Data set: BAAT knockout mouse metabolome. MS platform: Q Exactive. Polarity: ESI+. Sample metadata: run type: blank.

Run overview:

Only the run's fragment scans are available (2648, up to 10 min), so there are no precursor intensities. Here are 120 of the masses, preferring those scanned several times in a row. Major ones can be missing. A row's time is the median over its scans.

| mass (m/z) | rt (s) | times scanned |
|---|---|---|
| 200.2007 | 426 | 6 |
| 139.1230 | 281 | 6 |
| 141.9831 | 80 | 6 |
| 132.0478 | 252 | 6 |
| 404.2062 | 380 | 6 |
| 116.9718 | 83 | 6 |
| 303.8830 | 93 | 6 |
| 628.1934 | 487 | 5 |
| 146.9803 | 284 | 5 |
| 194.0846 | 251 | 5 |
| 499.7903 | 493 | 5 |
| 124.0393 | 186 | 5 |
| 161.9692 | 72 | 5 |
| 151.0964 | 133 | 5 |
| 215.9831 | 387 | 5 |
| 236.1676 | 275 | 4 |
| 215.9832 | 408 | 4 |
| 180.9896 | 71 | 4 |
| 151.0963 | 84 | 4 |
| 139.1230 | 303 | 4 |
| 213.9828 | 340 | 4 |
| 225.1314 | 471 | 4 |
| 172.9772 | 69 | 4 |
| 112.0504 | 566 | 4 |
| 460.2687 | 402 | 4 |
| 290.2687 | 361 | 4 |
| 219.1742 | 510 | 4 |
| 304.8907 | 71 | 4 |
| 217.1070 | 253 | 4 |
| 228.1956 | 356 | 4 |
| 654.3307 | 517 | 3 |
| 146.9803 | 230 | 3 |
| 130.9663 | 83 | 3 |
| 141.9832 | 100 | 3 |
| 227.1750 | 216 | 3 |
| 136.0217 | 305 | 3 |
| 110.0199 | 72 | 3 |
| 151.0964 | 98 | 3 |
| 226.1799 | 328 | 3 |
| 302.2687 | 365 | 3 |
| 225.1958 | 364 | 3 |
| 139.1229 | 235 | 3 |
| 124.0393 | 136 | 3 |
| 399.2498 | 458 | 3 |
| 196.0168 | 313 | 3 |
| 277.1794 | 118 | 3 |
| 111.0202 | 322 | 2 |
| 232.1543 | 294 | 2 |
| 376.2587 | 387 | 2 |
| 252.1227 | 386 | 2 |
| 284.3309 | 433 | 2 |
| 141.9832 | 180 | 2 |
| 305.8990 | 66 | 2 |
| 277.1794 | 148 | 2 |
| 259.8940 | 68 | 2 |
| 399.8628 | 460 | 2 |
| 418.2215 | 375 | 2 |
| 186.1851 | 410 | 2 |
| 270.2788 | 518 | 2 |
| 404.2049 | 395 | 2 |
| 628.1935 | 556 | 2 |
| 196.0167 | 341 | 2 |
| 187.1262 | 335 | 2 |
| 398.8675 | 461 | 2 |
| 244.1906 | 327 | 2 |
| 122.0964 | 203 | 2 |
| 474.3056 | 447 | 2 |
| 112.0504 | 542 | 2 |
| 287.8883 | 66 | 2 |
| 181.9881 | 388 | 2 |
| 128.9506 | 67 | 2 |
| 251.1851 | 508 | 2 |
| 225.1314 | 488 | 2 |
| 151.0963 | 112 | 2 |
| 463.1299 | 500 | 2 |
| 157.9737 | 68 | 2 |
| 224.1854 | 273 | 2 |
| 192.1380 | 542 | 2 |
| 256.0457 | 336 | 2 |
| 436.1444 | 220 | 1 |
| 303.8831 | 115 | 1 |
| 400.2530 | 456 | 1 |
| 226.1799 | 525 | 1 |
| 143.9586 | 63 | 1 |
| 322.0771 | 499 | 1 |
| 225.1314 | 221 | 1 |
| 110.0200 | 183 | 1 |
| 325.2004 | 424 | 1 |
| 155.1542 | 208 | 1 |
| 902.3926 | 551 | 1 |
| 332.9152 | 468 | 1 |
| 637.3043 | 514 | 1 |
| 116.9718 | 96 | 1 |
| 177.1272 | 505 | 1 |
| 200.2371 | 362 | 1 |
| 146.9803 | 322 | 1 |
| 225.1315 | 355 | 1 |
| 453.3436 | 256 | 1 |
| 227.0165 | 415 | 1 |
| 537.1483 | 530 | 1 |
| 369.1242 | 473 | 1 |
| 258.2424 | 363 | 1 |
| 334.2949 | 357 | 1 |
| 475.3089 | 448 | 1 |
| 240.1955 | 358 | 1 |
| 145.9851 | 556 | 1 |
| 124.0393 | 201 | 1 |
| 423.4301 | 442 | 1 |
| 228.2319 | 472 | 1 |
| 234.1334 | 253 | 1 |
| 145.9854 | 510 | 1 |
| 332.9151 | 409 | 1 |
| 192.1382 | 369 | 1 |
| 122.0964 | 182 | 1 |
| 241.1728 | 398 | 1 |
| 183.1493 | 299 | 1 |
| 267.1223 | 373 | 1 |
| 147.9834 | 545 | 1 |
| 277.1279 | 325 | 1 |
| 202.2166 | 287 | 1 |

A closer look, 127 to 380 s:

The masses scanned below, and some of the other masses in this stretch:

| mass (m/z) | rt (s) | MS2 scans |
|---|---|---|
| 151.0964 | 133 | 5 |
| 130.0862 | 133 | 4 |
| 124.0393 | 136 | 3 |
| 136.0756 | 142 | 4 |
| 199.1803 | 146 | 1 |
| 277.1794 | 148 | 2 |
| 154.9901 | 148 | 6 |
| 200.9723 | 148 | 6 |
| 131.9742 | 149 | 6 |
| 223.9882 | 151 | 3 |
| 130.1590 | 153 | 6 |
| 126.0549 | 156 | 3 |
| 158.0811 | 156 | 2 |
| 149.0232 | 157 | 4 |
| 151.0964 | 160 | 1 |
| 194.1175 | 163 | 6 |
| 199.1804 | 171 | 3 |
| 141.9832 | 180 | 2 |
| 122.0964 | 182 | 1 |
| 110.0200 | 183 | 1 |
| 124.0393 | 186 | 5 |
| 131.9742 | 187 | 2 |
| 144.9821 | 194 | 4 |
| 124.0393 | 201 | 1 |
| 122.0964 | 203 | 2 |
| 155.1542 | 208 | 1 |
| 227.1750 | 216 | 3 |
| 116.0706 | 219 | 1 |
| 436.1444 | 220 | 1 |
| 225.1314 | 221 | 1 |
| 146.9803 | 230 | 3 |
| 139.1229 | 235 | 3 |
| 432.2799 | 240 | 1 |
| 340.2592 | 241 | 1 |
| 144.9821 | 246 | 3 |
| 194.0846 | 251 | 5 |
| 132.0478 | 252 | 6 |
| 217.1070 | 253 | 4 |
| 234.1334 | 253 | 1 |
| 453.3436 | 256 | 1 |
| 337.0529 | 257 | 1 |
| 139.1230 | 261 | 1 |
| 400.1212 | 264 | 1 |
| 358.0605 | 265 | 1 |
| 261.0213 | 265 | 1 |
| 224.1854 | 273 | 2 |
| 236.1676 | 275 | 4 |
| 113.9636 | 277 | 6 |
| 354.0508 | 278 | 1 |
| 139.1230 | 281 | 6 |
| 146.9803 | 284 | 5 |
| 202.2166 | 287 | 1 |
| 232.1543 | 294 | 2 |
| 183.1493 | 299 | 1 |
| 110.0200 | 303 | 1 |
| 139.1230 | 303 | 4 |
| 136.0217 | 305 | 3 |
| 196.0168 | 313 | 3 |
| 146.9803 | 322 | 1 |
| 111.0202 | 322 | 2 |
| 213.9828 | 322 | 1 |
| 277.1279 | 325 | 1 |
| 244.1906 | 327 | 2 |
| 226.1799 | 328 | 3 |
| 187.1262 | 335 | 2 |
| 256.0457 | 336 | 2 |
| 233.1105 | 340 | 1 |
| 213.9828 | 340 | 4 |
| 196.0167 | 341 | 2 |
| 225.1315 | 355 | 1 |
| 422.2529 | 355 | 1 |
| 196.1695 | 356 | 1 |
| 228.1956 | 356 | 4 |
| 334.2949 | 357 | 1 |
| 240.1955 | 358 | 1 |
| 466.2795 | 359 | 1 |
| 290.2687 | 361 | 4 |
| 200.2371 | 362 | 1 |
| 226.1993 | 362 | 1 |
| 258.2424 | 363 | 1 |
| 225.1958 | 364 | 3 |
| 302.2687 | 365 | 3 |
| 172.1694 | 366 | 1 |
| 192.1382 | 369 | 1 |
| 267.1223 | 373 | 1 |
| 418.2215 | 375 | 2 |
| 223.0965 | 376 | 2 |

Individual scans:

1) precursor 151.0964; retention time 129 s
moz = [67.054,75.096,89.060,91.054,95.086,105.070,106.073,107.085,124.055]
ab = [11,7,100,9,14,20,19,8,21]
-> C6H15O4+; most likely C6H14O4 as [M+H]+. No structure assigned. Confidence 0.96.
Ranked candidates for C6H14O4 [M+H]+:
- Triethylene glycol, OCCOCCOCCO 0.49
- 3-(2-hydroxyethoxy)-2-methoxypropan-1-ol, COC(CO)COCCO 0.04
- other 0.47
Assigned peaks:
- m/z 67.054 C5H7+
- m/z 89.060 C4H9O2+ (C2H6O2 lost)

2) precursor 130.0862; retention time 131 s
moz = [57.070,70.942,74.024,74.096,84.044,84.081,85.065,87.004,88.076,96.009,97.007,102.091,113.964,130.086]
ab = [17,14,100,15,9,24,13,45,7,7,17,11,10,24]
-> Ion formula C6H12NO2+; adduct and structure open. Confidence 1.00.
Assigned peaks:
- m/z 57.070 C4H9+ (C2H3NO2 lost)
- m/z 74.024 C2H4NO2+ (C4H8 lost)
- m/z 74.096 C4H12N+ (C2O2 lost)
- m/z 84.044 C4H6NO+ (C2H6O lost)
- m/z 84.081 C5H10N+ (CH2O2 lost)
- m/z 85.065 C5H9O+ (CH3NO lost)
- m/z 88.076 C4H10NO+ (C2H2O lost)
- m/z 102.091 C5H12NO+ (CO lost)
- m/z 130.086 C6H12NO2+ (precursor)

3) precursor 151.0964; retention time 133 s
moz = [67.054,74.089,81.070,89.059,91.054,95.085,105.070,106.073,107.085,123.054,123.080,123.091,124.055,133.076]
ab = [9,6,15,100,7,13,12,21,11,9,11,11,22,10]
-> C6H15O4+; most likely C6H14O4 as [M+H]+. No structure assigned.

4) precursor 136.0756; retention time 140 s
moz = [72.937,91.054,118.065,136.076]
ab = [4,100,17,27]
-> Ion formula C8H10NO+; adduct and structure open. Confidence 1.00. Likely class: Benzene and substituted derivatives.
Assigned peaks:
- m/z 91.054 C7H7+ (CH3NO lost)
- m/z 118.065 C8H8N+ (H2O lost)
- m/z 136.076 C8H10NO+ (precursor)

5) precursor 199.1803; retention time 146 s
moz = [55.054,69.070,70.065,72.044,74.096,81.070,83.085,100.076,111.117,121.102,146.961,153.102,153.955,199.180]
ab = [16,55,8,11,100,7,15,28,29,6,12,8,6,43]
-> C11H23N2O+; most likely C11H22N2O as [M+H]+. No structure assigned. Confidence 0.93. Likely class: Organic carbonic acids and derivatives.
Ranked candidates for C11H22N2O [M+H]+:
- 3-cyclohexyl-1,1-diethylurea, CCN(CC)C(=O)NC1CCCCC1 0.32
- other 0.68
Assigned peaks:
- m/z 55.054 C4H7+
- m/z 69.070 C5H9+
- m/z 70.065 C4H8N+
- m/z 72.044 C3H6NO+
- m/z 74.096 C4H12N+
- m/z 81.070 C6H9+
- m/z 83.085 C6H11+
- m/z 100.076 C5H10NO+ (C6H13N lost)
- m/z 111.117 C8H15+ (C3H8N2O lost)
- m/z 121.102 C9H13+
- m/z 199.180 C11H23N2O+ (precursor)

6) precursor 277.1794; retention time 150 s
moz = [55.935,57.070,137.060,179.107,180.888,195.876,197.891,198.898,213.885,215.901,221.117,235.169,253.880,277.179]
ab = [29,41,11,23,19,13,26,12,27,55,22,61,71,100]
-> Best ion formula, uncertain: C17H25O3+.

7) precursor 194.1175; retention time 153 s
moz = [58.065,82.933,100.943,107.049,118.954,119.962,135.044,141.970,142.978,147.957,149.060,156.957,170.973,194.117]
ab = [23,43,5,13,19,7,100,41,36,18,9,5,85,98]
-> Ion formula C11H16NO2+; adduct and structure open. This scan alone may not settle the call. Much of the strong signal is not assigned to this ion.

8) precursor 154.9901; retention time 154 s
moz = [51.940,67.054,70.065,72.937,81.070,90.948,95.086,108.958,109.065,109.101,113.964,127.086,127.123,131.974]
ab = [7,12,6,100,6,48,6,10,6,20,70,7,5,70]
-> Likely inorganic or metal-containing ion. Confidence 0.80.

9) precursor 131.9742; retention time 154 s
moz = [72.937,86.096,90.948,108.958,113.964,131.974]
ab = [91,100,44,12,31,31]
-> Likely iron adduct ion: FeC2H6NO2+. Confidence 0.97.

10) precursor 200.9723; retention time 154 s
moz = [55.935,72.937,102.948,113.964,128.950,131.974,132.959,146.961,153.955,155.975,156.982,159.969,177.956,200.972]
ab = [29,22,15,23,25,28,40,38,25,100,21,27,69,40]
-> Likely inorganic or metal-containing ion. Confidence 0.80.

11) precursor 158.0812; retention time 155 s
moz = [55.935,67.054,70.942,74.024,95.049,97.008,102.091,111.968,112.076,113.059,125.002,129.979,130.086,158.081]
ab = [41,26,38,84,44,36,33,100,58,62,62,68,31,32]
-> Ion formula C7H12NO3+; adduct and structure open. This scan alone may not settle the call.

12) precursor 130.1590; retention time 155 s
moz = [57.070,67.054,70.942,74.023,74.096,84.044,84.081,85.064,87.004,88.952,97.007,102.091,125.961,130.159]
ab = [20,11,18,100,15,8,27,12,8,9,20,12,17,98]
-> Ion formula C8H20N+; adduct and structure open. Much of the strong signal is not assigned to this ion.

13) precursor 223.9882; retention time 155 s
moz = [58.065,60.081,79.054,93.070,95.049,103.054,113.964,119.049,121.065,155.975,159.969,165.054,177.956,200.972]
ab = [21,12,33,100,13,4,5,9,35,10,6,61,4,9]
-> No confident formula. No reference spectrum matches.

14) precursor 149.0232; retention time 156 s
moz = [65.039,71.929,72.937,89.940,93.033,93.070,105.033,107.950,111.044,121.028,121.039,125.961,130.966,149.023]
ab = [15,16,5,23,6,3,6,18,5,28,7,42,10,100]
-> Likely inorganic or metal-containing ion. Confidence 0.80.

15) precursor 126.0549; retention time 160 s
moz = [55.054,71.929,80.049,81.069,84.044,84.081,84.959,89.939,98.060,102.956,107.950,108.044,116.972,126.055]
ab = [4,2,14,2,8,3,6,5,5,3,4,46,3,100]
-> Ion formula C6H8NO2+; adduct and structure open. Confidence 1.00.
Ranked candidates for C6H7NO2 [M+H]+:
- 4-Aminocatechol, Nc1ccc(O)c(O)c1 0.16
- 4-aminobenzene-1,3-diol, Nc1ccc(O)cc1O 0.06
- CC(=O)c1cc[nH]c1O (in silico) 0.03
- other 0.75
Assigned peaks:
- m/z 55.054 C4H7+ (C2HNO2 lost)
- m/z 80.049 C5H6N+ (CH2O2 lost)
- m/z 84.044 C4H6NO+ (C2H2O lost)
- m/z 98.060 C5H8NO+ (CO lost)
- m/z 108.044 C6H6NO+ (H2O lost)
- m/z 126.055 C6H8NO2+ (precursor)

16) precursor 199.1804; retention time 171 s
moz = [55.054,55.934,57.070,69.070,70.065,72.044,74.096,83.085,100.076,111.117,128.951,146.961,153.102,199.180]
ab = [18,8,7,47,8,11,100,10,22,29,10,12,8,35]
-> C11H23N2O+; most likely C11H22N2O as [M+H]+. No structure assigned. Confidence 0.92. Likely class: Organic carbonic acids and derivatives.
Ranked candidates for C11H22N2O [M+H]+:
- 3-cyclohexyl-1,1-diethylurea, CCN(CC)C(=O)NC1CCCCC1 0.32
- other 0.68
Assigned peaks:
- m/z 55.054 C4H7+
- m/z 57.070 C4H9+
- m/z 69.070 C5H9+
- m/z 70.065 C4H8N+
- m/z 72.044 C3H6NO+
- m/z 74.096 C4H12N+
- m/z 83.085 C6H11+
- m/z 100.076 C5H10NO+ (C6H13N lost)
- m/z 111.117 C8H15+ (C3H8N2O lost)
- m/z 199.180 C11H23N2O+ (precursor)

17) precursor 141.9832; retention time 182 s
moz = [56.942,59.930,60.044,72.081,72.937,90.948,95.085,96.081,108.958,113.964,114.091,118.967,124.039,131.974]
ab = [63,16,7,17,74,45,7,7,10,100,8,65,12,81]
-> Likely inorganic or metal-containing ion. Confidence 0.80.

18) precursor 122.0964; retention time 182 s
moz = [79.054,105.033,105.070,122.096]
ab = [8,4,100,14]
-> Ion formula C8H12N+; adduct and structure open. Confidence 1.00. Likely class: Benzene and substituted derivatives.
Assigned peaks:
- m/z 79.054 C6H7+ (C2H5N lost)
- m/z 105.070 C8H9+ (NH3 lost)
- m/z 122.096 C8H12N+ (precursor)

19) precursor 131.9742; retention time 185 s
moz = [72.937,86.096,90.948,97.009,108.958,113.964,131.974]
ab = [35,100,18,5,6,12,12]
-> Likely iron adduct ion: FeC2H6NO2+. Confidence 0.97.

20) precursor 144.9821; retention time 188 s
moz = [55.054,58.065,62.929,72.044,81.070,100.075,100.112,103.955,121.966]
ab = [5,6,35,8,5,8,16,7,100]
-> No confident formula. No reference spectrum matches.

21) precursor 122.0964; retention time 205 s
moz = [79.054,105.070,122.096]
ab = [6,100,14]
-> Ion formula C8H12N+; adduct and structure open. Confidence 1.00. Likely class: Benzene and substituted derivatives.
Assigned peaks:
- m/z 79.054 C6H7+ (C2H5N lost)
- m/z 105.070 C8H9+ (NH3 lost)
- m/z 122.096 C8H12N+ (precursor)

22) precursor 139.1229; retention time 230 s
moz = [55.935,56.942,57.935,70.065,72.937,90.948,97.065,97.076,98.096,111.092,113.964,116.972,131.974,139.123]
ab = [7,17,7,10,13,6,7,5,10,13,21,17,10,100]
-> Likely inorganic or metal-containing ion. Confidence 0.80.

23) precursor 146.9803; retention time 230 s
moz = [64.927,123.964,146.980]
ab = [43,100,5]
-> Likely inorganic or metal-containing ion. Confidence 0.80.

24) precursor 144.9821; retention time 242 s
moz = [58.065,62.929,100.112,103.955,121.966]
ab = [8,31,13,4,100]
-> No confident formula. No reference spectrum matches.

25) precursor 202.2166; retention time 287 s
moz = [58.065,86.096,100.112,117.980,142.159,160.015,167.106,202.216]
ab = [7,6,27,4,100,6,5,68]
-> C12H28NO+; most likely C12H27NO as [M+H]+. No structure assigned. Confidence 0.94. Likely class: Organonitrogen compounds.
Ranked candidates for C12H27NO [M+H]+:
- 4-(dibutylamino)butan-2-ol, CCCCN(CCCC)CCC(C)O (in silico) 0.11
- other 0.89
Assigned peaks:
- m/z 58.065 C3H8N+
- m/z 86.096 C5H12N+
- m/z 100.112 C6H14N+
- m/z 142.159 C9H20N+ (C3H8O lost)
- m/z 202.216 C12H28NO+ (precursor)

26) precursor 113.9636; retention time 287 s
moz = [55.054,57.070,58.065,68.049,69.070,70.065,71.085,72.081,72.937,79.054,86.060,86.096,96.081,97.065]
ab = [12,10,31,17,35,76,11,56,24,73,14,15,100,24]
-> No confident formula. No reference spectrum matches.

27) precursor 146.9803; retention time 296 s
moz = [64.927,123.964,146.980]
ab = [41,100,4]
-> Likely inorganic or metal-containing ion. Confidence 0.80.

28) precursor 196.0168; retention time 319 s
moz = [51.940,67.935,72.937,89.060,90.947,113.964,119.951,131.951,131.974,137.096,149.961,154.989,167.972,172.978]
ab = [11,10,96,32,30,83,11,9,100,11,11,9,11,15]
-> Likely inorganic or metal-containing ion. Confidence 0.80.

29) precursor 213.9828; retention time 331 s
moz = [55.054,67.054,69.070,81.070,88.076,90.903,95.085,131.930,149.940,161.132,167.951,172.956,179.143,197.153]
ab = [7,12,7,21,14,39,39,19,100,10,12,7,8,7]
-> Likely iron adduct ion: FeC6H9N3Cl+. Confidence 0.67.

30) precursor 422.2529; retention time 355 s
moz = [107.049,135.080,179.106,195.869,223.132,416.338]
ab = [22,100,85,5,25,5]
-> C23H36NO6+; most likely C23H32O6 as [M+NH4]+. No structure assigned. Confidence 0.98. Likely class: Benzene and substituted derivatives.
Ranked candidates for C23H32O6 [M+NH4]+:
- CC(C)(c1ccc(OCCOCCO)cc1)c1ccc(OCCOCCO)cc1 0.18
- CC(C)(c1ccc(OCCO)cc1)c1ccc(OCCOCCOCCO)cc1 (in silico) 0.18
- other 0.64
Assigned peaks:
- m/z 107.049 C7H7O+
- m/z 135.080 C9H11O+
- m/z 179.106 C11H15O2+
- m/z 223.132 C13H19O3+

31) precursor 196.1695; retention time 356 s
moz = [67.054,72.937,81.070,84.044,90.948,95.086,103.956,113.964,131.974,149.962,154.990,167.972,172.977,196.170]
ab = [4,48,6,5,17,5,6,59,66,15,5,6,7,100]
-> Best ion formula, uncertain: C12H22NO+. Much of the strong signal is not assigned to this ion.

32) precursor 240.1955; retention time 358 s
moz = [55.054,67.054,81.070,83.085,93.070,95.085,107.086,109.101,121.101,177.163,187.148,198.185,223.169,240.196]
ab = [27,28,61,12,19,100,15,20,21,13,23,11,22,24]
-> Ion formula C14H26NO2+; adduct and structure open. Confidence 1.00.
Assigned peaks:
- m/z 55.054 C4H7+
- m/z 67.054 C5H7+
- m/z 81.070 C6H9+
- m/z 83.085 C6H11+
- m/z 93.070 C7H9+
- m/z 95.085 C7H11+
- m/z 107.086 C8H11+
- m/z 109.101 C8H13+
- m/z 121.101 C9H13+
- m/z 177.163 C13H21+ (CH5NO2 lost)
- m/z 187.148 C14H19+ (2 H2O + NH3 lost)
- m/z 198.185 C12H24NO+ (C2H2O lost)
- m/z 223.169 C14H23O2+ (NH3 lost)
- m/z 240.196 C14H26NO2+ (precursor)

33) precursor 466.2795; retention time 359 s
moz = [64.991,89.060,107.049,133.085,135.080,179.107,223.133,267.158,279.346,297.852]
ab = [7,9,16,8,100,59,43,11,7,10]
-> C25H40NO7+; most likely C25H36O7 as [M+NH4]+. No structure assigned. Confidence 0.98. Likely class: Benzene and substituted derivatives.
Ranked candidates for C25H36O7 [M+NH4]+:
- CC(C)(c1ccc(OCCOCCO)cc1)c1ccc(OCCOCCOCCO)cc1 (in silico) 0.21
- other 0.79
Assigned peaks:
- m/z 107.049 C7H7O+
- m/z 135.080 C9H11O+
- m/z 179.107 C11H15O2+
- m/z 223.133 C13H19O3+
- m/z 267.158 C15H23O4+

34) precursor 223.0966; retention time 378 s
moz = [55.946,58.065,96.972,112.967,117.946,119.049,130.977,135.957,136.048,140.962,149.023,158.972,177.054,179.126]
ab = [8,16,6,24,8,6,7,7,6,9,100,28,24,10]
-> C12H15O4+; most likely C12H14O4 as [M+H]+. No structure assigned. Confidence 0.94.
Ranked candidates for C12H14O4 [M+H]+:
- Diethyl phthalate, CCOC(=O)c1ccccc1C(=O)OCC 0.39
- other 0.61
Assigned peaks:
- m/z 119.049 C8H7O+
- m/z 149.023 C8H5O3+ (C4H10O lost)
- m/z 177.054 C10H9O3+ (C2H6O lost)

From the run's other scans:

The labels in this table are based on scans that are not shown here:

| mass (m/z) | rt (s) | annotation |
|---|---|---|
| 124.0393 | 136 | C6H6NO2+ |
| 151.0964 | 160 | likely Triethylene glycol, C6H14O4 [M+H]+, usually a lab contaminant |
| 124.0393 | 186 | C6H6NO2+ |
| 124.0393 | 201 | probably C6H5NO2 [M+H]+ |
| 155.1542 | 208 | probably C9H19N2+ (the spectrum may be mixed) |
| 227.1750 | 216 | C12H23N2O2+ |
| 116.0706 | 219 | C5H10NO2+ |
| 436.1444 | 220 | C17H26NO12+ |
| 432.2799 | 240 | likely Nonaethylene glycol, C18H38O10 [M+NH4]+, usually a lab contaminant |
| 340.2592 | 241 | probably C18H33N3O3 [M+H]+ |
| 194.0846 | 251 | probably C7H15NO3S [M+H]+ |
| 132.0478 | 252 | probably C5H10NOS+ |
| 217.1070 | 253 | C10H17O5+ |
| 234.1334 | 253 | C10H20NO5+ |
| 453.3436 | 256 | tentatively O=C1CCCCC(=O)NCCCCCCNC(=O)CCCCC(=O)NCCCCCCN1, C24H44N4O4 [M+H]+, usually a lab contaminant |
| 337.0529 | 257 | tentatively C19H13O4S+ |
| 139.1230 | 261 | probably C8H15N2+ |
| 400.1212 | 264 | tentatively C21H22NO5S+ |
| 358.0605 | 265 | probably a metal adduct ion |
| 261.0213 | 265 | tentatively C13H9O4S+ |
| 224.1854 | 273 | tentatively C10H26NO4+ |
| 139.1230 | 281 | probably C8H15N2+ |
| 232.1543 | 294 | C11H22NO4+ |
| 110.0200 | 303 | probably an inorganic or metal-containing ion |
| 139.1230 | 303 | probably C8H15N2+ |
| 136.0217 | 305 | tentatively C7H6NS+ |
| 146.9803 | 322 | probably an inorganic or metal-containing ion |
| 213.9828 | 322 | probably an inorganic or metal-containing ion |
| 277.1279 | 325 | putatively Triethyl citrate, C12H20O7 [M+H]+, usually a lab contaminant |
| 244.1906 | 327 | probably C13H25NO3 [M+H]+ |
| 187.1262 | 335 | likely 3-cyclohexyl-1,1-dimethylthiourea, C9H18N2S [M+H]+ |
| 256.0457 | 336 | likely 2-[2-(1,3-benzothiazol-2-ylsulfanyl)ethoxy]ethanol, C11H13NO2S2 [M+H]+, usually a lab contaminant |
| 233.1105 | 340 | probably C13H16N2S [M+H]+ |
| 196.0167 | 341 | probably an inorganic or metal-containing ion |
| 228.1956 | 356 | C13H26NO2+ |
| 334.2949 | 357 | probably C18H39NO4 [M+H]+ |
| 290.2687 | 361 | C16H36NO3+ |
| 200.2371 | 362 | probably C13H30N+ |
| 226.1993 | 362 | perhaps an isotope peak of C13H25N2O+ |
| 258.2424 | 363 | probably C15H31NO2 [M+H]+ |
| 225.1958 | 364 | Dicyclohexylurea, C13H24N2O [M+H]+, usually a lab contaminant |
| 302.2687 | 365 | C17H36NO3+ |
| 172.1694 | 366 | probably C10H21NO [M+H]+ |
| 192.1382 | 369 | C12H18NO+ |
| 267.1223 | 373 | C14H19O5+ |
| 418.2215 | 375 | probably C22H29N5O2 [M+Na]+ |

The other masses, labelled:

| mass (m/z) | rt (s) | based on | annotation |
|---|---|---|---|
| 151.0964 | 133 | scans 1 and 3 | probably C6H14O4 [M+H]+ |
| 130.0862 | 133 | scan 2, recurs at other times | C6H12NO2+ (perhaps background, or a peak's tail) |
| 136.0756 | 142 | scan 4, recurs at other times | C8H10NO+ (perhaps background, or a peak's tail) |
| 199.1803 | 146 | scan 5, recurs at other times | probably C11H22N2O [M+H]+ (perhaps background, or a peak's tail) |
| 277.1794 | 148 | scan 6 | tentatively C17H25O3+ |
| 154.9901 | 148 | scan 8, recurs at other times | probably an inorganic or metal-containing ion (perhaps background, or a peak's tail) |
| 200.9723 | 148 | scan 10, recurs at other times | probably an inorganic or metal-containing ion (perhaps background, or a peak's tail) |
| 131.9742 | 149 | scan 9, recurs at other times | probably an iron adduct ion (perhaps background, or a peak's tail) |
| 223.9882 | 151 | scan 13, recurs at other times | not assigned (perhaps background, or a peak's tail) |
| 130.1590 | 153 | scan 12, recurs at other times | probably C8H20N+ (the spectrum may be mixed) (perhaps background, or a peak's tail) |
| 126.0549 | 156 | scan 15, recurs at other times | C6H8NO2+ (perhaps background, or a peak's tail) |
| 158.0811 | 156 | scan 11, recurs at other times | probably C7H12NO3+ (perhaps background, or a peak's tail) |
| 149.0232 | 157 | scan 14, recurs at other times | probably an inorganic or metal-containing ion (perhaps background, or a peak's tail) |
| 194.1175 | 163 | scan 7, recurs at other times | probably C11H16NO2+ (the spectrum may be mixed) (perhaps background, or a peak's tail) |
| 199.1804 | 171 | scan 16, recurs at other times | probably C11H22N2O [M+H]+ (perhaps background, or a peak's tail) |
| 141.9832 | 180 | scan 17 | probably an inorganic or metal-containing ion |
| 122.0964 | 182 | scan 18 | C8H12N+ |
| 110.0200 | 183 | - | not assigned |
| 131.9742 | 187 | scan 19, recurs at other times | probably an iron adduct ion (perhaps background, or a peak's tail) |
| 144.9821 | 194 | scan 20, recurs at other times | not assigned (perhaps background, or a peak's tail) |
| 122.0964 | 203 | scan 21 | C8H12N+ |
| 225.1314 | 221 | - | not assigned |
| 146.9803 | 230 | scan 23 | probably an inorganic or metal-containing ion |
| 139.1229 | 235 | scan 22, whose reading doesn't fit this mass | not assigned |
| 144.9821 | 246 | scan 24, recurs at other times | not assigned (perhaps background, or a peak's tail) |
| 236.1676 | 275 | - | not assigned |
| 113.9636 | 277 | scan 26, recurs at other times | not assigned (perhaps background, or a peak's tail) |
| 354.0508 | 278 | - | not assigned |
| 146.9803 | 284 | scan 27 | probably an inorganic or metal-containing ion |
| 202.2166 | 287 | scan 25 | probably C12H27NO [M+H]+ |
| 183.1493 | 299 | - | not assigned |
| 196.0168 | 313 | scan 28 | probably an inorganic or metal-containing ion |
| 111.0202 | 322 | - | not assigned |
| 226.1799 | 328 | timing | probably [M+H-H2O]+ of the molecule that gives 244.1906 (C13H25NO3) |
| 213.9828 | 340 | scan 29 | probably an iron adduct ion |
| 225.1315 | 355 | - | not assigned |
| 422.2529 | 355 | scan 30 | probably C23H32O6 [M+NH4]+ |
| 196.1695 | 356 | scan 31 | tentatively C12H22NO+ (the spectrum may be mixed) |
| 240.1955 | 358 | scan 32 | C14H26NO2+ |
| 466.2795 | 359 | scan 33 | probably C25H36O7 [M+NH4]+ |
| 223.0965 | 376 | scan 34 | probably C12H14O4 [M+H]+ |

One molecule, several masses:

- At 327 s, 2 masses probably come from one molecule, C13H25NO3: 244.1906 [M+H]+ and 226.1799 [M+H-H2O]+.